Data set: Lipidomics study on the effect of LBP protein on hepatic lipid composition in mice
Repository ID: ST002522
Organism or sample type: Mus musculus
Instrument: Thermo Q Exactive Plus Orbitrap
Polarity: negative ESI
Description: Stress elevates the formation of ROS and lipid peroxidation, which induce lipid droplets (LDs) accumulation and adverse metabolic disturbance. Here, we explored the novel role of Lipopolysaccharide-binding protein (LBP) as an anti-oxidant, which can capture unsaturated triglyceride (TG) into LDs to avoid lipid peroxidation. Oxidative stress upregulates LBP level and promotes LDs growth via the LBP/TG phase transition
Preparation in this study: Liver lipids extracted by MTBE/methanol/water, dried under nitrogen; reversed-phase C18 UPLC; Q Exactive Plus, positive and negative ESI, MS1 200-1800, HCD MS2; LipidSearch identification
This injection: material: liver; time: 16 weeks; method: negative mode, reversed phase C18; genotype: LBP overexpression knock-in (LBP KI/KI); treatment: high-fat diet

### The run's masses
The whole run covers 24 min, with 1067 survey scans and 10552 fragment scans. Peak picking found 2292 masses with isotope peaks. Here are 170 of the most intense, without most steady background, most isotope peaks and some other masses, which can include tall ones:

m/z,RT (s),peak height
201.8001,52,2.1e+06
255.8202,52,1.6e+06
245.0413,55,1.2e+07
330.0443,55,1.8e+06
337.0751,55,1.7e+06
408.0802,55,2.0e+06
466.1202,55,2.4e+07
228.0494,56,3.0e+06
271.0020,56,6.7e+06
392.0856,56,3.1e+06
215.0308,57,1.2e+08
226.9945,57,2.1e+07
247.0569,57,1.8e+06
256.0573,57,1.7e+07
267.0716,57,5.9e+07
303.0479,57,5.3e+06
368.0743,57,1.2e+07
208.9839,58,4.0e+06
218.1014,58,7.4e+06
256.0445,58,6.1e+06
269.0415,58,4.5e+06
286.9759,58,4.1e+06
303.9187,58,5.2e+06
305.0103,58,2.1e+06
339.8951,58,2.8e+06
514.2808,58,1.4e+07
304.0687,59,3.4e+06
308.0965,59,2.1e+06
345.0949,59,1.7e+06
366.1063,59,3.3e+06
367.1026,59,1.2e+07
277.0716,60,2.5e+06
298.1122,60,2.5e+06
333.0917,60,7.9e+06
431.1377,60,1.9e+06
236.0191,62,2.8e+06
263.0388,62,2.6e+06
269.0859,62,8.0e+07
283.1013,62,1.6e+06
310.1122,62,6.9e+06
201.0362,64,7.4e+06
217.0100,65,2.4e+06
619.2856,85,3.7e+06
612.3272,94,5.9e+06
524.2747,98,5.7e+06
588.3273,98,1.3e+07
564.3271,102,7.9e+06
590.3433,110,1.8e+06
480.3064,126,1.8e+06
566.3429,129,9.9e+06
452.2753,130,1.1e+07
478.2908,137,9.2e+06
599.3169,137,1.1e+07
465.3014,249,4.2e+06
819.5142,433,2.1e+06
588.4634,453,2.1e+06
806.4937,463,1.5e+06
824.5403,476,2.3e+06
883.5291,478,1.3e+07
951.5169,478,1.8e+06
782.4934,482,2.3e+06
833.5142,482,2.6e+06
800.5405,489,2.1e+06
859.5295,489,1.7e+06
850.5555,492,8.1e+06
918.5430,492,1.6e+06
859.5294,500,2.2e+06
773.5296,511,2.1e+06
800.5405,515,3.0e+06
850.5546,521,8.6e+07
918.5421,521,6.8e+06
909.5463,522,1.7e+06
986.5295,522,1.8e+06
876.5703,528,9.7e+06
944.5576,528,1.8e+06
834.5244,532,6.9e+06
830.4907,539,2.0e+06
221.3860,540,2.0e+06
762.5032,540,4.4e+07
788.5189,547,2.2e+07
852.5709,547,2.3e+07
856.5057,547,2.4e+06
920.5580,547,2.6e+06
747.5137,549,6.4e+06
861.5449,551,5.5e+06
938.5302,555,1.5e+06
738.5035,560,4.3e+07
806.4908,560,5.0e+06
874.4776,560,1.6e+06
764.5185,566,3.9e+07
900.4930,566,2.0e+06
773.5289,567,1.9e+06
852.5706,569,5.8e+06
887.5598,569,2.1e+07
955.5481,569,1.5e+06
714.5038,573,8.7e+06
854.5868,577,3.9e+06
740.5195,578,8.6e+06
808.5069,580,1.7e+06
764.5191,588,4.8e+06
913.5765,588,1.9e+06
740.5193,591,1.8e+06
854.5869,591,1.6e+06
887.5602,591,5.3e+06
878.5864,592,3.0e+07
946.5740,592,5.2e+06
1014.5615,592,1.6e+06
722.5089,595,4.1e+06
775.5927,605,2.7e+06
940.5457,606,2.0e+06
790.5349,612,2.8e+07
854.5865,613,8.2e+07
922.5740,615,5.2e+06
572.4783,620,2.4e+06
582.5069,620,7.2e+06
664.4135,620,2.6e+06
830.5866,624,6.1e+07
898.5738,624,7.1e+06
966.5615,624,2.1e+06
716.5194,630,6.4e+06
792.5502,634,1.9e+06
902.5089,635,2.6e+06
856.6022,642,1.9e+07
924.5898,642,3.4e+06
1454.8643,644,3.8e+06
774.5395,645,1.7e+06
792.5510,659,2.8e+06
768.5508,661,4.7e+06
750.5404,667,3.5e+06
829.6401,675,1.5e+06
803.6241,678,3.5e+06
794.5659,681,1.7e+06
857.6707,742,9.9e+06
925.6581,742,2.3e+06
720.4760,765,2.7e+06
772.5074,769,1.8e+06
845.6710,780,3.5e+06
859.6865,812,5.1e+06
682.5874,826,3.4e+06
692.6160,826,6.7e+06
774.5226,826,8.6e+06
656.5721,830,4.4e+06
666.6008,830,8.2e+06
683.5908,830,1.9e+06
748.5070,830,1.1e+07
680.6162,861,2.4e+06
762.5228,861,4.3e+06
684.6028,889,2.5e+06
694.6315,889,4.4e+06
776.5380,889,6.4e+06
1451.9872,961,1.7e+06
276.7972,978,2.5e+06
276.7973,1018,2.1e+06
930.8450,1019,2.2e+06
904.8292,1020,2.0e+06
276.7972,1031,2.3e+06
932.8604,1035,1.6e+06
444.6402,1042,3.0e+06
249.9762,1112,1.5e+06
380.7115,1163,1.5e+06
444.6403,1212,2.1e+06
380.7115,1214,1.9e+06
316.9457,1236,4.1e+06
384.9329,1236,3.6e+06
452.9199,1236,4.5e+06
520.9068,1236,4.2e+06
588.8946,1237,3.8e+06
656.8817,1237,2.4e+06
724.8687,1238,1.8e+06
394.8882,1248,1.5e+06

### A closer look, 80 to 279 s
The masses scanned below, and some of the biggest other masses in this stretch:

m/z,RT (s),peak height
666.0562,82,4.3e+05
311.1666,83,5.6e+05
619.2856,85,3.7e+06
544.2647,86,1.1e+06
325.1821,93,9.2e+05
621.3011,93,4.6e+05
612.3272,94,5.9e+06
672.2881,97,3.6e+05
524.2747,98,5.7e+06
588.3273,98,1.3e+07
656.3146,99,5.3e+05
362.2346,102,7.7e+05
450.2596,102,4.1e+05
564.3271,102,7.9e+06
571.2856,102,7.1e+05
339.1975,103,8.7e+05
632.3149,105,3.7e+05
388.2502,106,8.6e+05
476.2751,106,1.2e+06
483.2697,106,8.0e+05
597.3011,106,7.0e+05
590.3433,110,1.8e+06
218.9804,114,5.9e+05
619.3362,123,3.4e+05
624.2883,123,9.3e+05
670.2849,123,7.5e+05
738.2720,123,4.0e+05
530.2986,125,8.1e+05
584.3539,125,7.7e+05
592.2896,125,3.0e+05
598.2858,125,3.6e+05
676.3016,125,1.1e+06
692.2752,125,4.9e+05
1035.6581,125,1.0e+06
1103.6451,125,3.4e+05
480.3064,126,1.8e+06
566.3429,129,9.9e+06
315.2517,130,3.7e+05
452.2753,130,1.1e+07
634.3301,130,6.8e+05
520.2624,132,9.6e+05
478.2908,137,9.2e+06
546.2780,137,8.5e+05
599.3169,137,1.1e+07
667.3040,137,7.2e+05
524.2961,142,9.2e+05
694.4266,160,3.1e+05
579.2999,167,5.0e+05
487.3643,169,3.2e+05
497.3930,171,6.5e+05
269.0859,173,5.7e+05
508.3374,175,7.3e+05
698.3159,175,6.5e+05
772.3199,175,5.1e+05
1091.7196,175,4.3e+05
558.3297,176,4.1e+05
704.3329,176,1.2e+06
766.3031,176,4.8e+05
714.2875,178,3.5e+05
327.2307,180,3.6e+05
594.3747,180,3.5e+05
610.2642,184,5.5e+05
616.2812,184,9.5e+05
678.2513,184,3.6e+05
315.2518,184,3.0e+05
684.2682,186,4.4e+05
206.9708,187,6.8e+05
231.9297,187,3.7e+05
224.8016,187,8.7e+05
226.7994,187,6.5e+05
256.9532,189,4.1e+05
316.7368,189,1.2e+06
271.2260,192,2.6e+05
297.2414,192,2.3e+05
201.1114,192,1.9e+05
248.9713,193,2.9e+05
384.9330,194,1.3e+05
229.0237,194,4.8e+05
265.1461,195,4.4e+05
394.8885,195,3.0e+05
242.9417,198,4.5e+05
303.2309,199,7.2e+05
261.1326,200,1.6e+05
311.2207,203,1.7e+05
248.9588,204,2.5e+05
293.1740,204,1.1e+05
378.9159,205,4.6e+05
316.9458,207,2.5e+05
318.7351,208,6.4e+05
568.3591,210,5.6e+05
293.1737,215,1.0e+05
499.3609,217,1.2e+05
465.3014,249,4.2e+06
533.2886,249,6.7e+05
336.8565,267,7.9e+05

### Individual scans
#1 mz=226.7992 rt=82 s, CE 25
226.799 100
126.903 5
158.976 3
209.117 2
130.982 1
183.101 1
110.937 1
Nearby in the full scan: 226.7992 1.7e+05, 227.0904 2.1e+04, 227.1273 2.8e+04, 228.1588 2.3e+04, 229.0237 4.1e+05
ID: Reads as inorganic or metal-containing ion. This scan alone may not settle the call. Confidence 0.78.

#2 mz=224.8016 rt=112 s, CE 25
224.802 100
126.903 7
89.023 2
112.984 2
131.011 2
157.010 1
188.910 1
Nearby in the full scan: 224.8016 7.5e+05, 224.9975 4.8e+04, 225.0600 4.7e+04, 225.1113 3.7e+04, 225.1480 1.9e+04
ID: Reads as inorganic or metal-containing ion. This scan alone may not settle the call. Confidence 0.78.

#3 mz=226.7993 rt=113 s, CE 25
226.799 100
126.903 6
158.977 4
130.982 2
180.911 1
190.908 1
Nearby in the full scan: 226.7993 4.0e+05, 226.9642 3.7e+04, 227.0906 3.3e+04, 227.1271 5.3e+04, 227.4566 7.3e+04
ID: Reads as inorganic or metal-containing ion. Confidence 0.80.

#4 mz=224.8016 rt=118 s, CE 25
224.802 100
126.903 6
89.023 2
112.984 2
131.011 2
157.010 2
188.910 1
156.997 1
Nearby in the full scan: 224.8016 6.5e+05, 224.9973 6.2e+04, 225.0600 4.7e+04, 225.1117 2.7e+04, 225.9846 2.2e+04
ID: Reads as inorganic or metal-containing ion. This scan alone may not settle the call. Confidence 0.78.

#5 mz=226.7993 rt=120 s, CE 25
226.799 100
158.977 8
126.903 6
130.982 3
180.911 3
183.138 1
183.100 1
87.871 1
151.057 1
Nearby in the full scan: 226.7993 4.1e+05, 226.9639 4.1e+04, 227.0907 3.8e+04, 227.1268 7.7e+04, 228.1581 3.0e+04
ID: Reads as inorganic or metal-containing ion. Confidence 0.80.

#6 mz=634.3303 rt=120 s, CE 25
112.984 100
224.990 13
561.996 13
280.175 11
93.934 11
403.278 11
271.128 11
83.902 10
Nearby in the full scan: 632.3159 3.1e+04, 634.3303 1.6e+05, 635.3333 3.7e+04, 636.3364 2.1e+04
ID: Ion formula probably C30H53NO11P-. Another ion of the same compound would help confirm this. Much of the strong signal is not assigned to this ion.

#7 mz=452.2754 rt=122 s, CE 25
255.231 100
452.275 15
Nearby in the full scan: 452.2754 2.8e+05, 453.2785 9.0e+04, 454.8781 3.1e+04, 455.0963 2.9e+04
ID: A weak lead: LPE 16:0, C21H44NO7P, [M-H]-. Confidence 0.65.
Peak formulas, by exact mass:
255.231 = C16H31O2-
452.275 = C21H43NO7P- precursor

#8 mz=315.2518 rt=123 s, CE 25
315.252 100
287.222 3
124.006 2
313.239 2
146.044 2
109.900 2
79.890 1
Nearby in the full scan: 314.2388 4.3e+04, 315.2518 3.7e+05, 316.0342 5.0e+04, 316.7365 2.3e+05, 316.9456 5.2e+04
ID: Ion formula probably C18H35O4-.

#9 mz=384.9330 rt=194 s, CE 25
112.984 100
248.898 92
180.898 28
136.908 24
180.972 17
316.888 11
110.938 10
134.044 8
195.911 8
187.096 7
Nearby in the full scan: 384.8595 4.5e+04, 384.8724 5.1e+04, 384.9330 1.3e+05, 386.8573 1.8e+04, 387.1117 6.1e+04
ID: Reads as inorganic or metal-containing ion. Confidence 0.80.

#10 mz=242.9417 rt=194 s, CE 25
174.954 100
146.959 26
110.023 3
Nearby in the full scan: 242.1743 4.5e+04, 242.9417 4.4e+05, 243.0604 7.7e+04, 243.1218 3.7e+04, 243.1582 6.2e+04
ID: Reads as inorganic or metal-containing ion. Confidence 0.80.

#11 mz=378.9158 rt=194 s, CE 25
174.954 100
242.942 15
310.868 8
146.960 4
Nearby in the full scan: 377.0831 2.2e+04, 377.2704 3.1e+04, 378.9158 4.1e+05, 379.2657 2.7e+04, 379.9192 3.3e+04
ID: Reads as inorganic or metal-containing ion. Confidence 0.80.

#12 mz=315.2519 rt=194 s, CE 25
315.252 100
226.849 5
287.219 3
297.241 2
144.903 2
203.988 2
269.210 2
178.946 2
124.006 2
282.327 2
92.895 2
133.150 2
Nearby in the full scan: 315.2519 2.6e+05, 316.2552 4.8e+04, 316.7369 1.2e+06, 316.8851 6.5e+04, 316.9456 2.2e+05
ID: Ion formula probably C18H35O4-.

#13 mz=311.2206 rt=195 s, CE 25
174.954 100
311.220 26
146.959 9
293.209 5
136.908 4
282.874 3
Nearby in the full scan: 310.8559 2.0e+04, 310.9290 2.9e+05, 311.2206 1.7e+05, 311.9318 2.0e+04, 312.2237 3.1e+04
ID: Ion formula probably C18H31O4-. Much of the strong signal is not assigned to this ion. The spectrum may be mixed.

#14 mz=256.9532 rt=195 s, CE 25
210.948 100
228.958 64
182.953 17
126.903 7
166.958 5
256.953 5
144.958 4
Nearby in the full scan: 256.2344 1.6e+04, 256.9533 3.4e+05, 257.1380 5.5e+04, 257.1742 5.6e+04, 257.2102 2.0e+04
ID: Reads as inorganic or metal-containing ion. Confidence 0.80.

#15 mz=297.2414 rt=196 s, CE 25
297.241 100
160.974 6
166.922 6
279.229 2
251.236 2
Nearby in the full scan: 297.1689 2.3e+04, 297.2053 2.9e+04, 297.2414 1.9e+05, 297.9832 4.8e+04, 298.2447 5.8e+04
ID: Ion formula probably C18H33O3-.

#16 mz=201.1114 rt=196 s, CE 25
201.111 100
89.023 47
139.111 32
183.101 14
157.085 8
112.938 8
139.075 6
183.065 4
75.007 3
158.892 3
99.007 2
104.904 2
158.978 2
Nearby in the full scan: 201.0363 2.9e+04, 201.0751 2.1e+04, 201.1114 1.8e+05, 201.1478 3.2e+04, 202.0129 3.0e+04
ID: Ion formula probably C10H17O4-. This scan alone may not settle the call. Confidence 0.86.
Peak formulas, by exact mass:
99.007 = C4H3O3-
139.075 = C8H11O2- loss of C2H6O2
139.111 = C9H15O- loss of CH2O3
157.085 = C8H13O3- loss of C2H4O
183.101 = C10H15O3- loss of H2O
201.111 = C10H17O4- precursor

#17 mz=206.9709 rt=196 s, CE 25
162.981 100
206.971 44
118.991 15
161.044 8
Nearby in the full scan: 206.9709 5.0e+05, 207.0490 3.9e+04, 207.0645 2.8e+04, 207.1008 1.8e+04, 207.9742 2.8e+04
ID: Reads as inorganic or metal-containing ion. This scan alone may not settle the call. Confidence 0.78.

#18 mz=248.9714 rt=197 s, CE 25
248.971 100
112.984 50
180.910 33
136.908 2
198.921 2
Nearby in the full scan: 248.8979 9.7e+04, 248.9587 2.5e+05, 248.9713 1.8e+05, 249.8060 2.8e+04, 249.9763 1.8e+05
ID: Reads as inorganic or metal-containing ion. This scan alone may not settle the call. Confidence 0.78. The spectrum may be mixed.

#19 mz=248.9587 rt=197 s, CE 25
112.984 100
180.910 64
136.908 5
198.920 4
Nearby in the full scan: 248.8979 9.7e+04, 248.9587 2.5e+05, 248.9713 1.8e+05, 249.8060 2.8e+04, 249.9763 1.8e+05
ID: Reads as inorganic or metal-containing ion. Confidence 0.80. The spectrum may be mixed.

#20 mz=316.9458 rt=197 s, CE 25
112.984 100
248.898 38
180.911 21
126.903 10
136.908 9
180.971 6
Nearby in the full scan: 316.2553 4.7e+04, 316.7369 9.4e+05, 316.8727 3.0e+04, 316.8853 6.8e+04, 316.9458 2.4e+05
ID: Reads as inorganic or metal-containing ion. Confidence 0.80. The spectrum may be mixed.

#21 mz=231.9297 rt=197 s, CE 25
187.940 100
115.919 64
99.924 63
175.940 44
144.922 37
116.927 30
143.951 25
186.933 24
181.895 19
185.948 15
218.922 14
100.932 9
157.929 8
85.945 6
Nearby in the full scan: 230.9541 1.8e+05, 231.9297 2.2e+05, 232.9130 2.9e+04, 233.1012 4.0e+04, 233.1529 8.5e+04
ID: Reads as inorganic or metal-containing ion. Confidence 0.80.

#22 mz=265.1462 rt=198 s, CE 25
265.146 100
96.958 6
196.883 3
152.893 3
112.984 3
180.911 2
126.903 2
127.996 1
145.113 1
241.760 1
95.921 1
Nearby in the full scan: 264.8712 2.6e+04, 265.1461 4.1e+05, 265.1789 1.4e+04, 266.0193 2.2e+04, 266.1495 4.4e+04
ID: Reads as inorganic or metal-containing ion. Confidence 0.80.

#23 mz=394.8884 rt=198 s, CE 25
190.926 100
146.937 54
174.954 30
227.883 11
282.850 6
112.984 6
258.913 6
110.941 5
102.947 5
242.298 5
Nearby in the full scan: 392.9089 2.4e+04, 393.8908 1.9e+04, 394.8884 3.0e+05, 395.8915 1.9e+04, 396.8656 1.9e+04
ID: Reads as inorganic or metal-containing ion. Confidence 0.80.

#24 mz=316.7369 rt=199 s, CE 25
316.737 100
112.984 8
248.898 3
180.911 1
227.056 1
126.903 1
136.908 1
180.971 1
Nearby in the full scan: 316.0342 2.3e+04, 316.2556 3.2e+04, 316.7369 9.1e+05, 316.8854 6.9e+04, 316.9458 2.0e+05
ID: Reads as inorganic or metal-containing ion. Confidence 0.80.

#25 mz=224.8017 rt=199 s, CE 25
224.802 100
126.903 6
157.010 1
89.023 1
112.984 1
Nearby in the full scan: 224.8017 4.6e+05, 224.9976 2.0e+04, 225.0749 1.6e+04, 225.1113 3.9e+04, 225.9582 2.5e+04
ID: Reads as inorganic or metal-containing ion. This scan alone may not settle the call. Confidence 0.78.

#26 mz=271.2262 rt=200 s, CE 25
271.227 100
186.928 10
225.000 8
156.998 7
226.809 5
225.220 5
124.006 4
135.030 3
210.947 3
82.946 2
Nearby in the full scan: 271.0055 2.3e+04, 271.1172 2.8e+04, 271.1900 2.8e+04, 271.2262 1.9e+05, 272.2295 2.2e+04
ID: Ion formula C16H31O3-; adduct and structure open. This scan alone may not settle the call.

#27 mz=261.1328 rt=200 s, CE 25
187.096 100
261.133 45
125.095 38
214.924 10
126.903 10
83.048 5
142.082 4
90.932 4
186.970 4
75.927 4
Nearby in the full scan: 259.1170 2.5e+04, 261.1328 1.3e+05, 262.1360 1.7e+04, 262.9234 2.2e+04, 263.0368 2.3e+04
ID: Ion formula probably C12H21O6-. This spectrum alone may not be enough to confirm it. Confidence 0.65.
Peak formulas, by exact mass:
125.095 = C8H13O-
187.096 = C9H15O4- loss of C3H6O2
261.133 = C12H21O6- precursor

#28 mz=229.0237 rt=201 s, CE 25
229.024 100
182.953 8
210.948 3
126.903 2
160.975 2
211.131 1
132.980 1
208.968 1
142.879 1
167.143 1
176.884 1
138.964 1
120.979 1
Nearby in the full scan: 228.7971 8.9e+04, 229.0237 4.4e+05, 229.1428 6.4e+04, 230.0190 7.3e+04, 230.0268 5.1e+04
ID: Reads as inorganic or metal-containing ion. Confidence 0.80.

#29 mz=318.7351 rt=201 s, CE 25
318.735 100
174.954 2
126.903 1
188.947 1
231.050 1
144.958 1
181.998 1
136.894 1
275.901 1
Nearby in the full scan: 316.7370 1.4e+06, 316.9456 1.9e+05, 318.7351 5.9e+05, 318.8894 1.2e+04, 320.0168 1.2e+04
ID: Reads as inorganic or metal-containing ion. Confidence 0.80.

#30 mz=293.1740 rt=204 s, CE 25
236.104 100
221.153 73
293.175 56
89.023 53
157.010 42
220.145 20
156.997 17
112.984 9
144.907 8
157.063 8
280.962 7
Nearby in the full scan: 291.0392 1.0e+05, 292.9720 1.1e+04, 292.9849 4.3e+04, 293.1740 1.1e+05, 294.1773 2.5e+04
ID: Ion formula C17H25O4-; adduct and structure open. Confidence 1.00.
Peak formulas, by exact mass:
220.145 = C14H20O2-•
221.153 = C14H21O2- loss of C3H4O2
236.104 = C13H16O4-•
293.175 = C17H25O4- precursor

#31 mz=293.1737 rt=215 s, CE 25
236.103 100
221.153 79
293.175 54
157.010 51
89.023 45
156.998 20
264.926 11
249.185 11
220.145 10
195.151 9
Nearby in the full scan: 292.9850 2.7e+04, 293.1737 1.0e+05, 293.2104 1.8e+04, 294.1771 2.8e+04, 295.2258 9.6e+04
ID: Ion formula C17H25O4-; adduct and structure open. Confidence 1.00.
Peak formulas, by exact mass:
220.145 = C14H20O2-•
221.153 = C14H21O2- loss of C3H4O2
236.103 = C13H16O4-•
249.185 = C16H25O2- loss of CO2
293.175 = C17H25O4- precursor

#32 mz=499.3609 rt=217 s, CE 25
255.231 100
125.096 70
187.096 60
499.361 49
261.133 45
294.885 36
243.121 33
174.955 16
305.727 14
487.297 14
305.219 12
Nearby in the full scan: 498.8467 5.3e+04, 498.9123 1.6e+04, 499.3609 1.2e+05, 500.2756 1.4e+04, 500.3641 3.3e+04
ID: Ion formula C28H51O7-; adduct and structure open. Confidence 1.00. Likely class: Glycerolipids.
Peak formulas, by exact mass:
125.096 = C8H13O-
187.096 = C9H15O4-
255.231 = C16H31O2-
261.133 = C12H21O6-
499.361 = C28H51O7- precursor

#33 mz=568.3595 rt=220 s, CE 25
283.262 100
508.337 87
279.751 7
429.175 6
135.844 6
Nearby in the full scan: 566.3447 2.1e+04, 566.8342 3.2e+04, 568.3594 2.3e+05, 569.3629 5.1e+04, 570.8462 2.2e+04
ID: Lipid: LPC 18:0 (C26H54NO7P, [M+HCOO]-).
Peak formulas, by exact mass:
283.262 = C18H35O2-
508.337 = C25H51NO7P- loss of C2H4O2

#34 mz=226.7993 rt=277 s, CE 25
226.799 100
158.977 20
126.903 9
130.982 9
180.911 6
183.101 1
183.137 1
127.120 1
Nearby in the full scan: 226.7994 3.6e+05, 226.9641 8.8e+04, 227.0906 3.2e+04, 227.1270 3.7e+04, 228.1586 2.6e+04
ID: Reads as inorganic or metal-containing ion. Confidence 0.80.

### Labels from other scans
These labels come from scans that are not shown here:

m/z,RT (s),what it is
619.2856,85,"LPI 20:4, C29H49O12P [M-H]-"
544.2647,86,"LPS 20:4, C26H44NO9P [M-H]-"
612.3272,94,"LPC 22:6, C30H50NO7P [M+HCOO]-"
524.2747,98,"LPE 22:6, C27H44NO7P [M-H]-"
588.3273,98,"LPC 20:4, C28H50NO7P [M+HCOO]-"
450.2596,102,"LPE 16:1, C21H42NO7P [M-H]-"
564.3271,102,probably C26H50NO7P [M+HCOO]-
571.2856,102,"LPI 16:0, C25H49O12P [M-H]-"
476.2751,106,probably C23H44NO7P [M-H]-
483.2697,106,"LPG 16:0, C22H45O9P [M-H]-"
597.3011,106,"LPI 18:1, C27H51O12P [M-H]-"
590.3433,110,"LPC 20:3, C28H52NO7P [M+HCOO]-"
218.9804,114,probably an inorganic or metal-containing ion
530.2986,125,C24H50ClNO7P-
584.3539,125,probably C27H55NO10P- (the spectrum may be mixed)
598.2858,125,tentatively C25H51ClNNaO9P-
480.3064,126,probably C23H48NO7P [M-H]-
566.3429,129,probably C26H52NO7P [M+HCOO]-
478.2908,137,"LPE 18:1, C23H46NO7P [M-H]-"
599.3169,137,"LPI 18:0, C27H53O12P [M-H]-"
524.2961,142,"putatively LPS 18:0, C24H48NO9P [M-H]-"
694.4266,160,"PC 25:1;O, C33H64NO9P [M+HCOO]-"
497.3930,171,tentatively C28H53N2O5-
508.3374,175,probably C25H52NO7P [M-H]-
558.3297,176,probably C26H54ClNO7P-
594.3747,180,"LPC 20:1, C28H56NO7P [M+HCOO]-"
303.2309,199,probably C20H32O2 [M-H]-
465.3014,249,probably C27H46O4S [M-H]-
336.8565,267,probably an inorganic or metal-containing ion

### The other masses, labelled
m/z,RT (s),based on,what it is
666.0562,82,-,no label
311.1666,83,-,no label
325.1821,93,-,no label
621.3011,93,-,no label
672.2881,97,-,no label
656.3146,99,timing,probably [M+HCOO+HCOONa]- of the molecule that gives 588.3273 (LPC 20:4)
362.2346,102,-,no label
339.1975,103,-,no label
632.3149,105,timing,probably [M+HCOO+HCOONa]- of the molecule that gives 564.3271 (C26H50NO7P)
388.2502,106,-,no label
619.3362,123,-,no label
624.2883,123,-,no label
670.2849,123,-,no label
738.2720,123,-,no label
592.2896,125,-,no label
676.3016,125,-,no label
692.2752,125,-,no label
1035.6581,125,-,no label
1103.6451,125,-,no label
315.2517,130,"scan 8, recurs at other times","tentatively C18H35O4- (perhaps background, or a peak's tail)"
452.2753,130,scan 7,"tentatively LPE 16:0, C21H44NO7P [M-H]-"
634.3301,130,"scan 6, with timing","tentatively C30H53NO11P- (the spectrum may be mixed), though it may just be [M+HCOO+HCOONa]- of the molecule that gives 566.3429 (C26H52NO7P)"
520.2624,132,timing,probably [M-H+HCOONa]- of the molecule that gives 452.2753 (tentatively LPE 16:0)
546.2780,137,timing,probably [M-H+HCOONa]- of the molecule that gives 478.2908 (LPE 18:1)
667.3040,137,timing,probably [M-H+HCOONa]- of the molecule that gives 599.3169 (LPI 18:0)
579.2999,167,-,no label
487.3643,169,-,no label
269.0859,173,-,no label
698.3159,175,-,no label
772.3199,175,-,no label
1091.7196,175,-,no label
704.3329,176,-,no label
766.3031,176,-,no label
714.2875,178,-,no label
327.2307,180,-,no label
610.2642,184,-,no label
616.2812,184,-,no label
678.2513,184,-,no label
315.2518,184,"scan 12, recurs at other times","tentatively C18H35O4- (perhaps background, or a peak's tail)"
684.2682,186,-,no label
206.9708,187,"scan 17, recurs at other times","probably an inorganic or metal-containing ion (perhaps background, or a peak's tail)"
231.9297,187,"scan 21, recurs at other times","probably an inorganic or metal-containing ion (perhaps background, or a peak's tail)"
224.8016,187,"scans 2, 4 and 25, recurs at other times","probably an inorganic or metal-containing ion (perhaps background, or a peak's tail)"
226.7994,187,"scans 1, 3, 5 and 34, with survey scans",probably an isotope peak of 224.8016
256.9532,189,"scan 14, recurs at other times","probably an inorganic or metal-containing ion (perhaps background, or a peak's tail)"
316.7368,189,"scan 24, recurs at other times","probably an inorganic or metal-containing ion (perhaps background, or a peak's tail)"
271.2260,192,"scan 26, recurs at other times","probably C16H31O3- (perhaps background, or a peak's tail)"
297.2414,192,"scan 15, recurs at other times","tentatively C18H33O3- (perhaps background, or a peak's tail)"
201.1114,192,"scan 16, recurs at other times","tentatively C10H17O4- (perhaps background, or a peak's tail)"
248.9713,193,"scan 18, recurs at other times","probably an inorganic or metal-containing ion (perhaps background, or a peak's tail)"
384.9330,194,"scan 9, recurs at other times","probably an inorganic or metal-containing ion (perhaps background, or a peak's tail)"
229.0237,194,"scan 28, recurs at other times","probably an inorganic or metal-containing ion (perhaps background, or a peak's tail)"
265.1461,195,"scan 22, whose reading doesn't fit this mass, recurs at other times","no label (perhaps background, or a peak's tail)"
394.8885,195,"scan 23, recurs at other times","probably an inorganic or metal-containing ion (perhaps background, or a peak's tail)"
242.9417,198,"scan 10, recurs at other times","probably an inorganic or metal-containing ion (perhaps background, or a peak's tail)"
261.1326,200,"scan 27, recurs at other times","tentatively C12H21O6- (perhaps background, or a peak's tail)"
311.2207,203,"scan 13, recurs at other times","tentatively C18H31O4- (the spectrum may be mixed) (perhaps background, or a peak's tail)"
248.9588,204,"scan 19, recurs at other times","probably an inorganic or metal-containing ion (perhaps background, or a peak's tail)"
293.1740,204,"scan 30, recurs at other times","C17H25O4- (perhaps background, or a peak's tail)"
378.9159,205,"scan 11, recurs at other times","probably an inorganic or metal-containing ion (perhaps background, or a peak's tail)"
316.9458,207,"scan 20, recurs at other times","probably an inorganic or metal-containing ion (perhaps background, or a peak's tail)"
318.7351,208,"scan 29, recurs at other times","probably an inorganic or metal-containing ion (perhaps background, or a peak's tail)"
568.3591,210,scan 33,"LPC 18:0, C26H54NO7P [M+HCOO]-"
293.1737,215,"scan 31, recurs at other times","C17H25O4- (perhaps background, or a peak's tail)"
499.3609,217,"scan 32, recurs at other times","C28H51O7- (perhaps background, or a peak's tail)"
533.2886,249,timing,probably [M-H+HCOONa]- of the molecule that gives 465.3014 (C27H46O4S)

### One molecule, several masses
- At 98 s, 2 masses probably come from one molecule, LPC 20:4 (C28H50NO7P): 588.3273 [M+HCOO]- and 656.3146 [M+HCOO+HCOONa]-.
- At 102 s, 2 masses probably come from one molecule, C26H50NO7P: 564.3271 [M+HCOO]- and 632.3149 [M+HCOO+HCOONa]-.
- At 130 s, 2 masses probably come from one molecule, tentatively LPE 16:0 (C21H44NO7P): 452.2753 [M-H]- and 520.2624 [M-H+HCOONa]-.
- At 137 s, 2 masses probably come from one molecule, LPI 18:0 (C27H53O12P): 599.3169 [M-H]- and 667.3040 [M-H+HCOONa]-.
- At 137 s, 2 masses probably come from one molecule, LPE 18:1 (C23H46NO7P): 478.2908 [M-H]- and 546.2780 [M-H+HCOONa]-.
- At 249 s, 2 masses probably come from one molecule, C27H46O4S: 465.3014 [M-H]- and 533.2886 [M-H+HCOONa]-.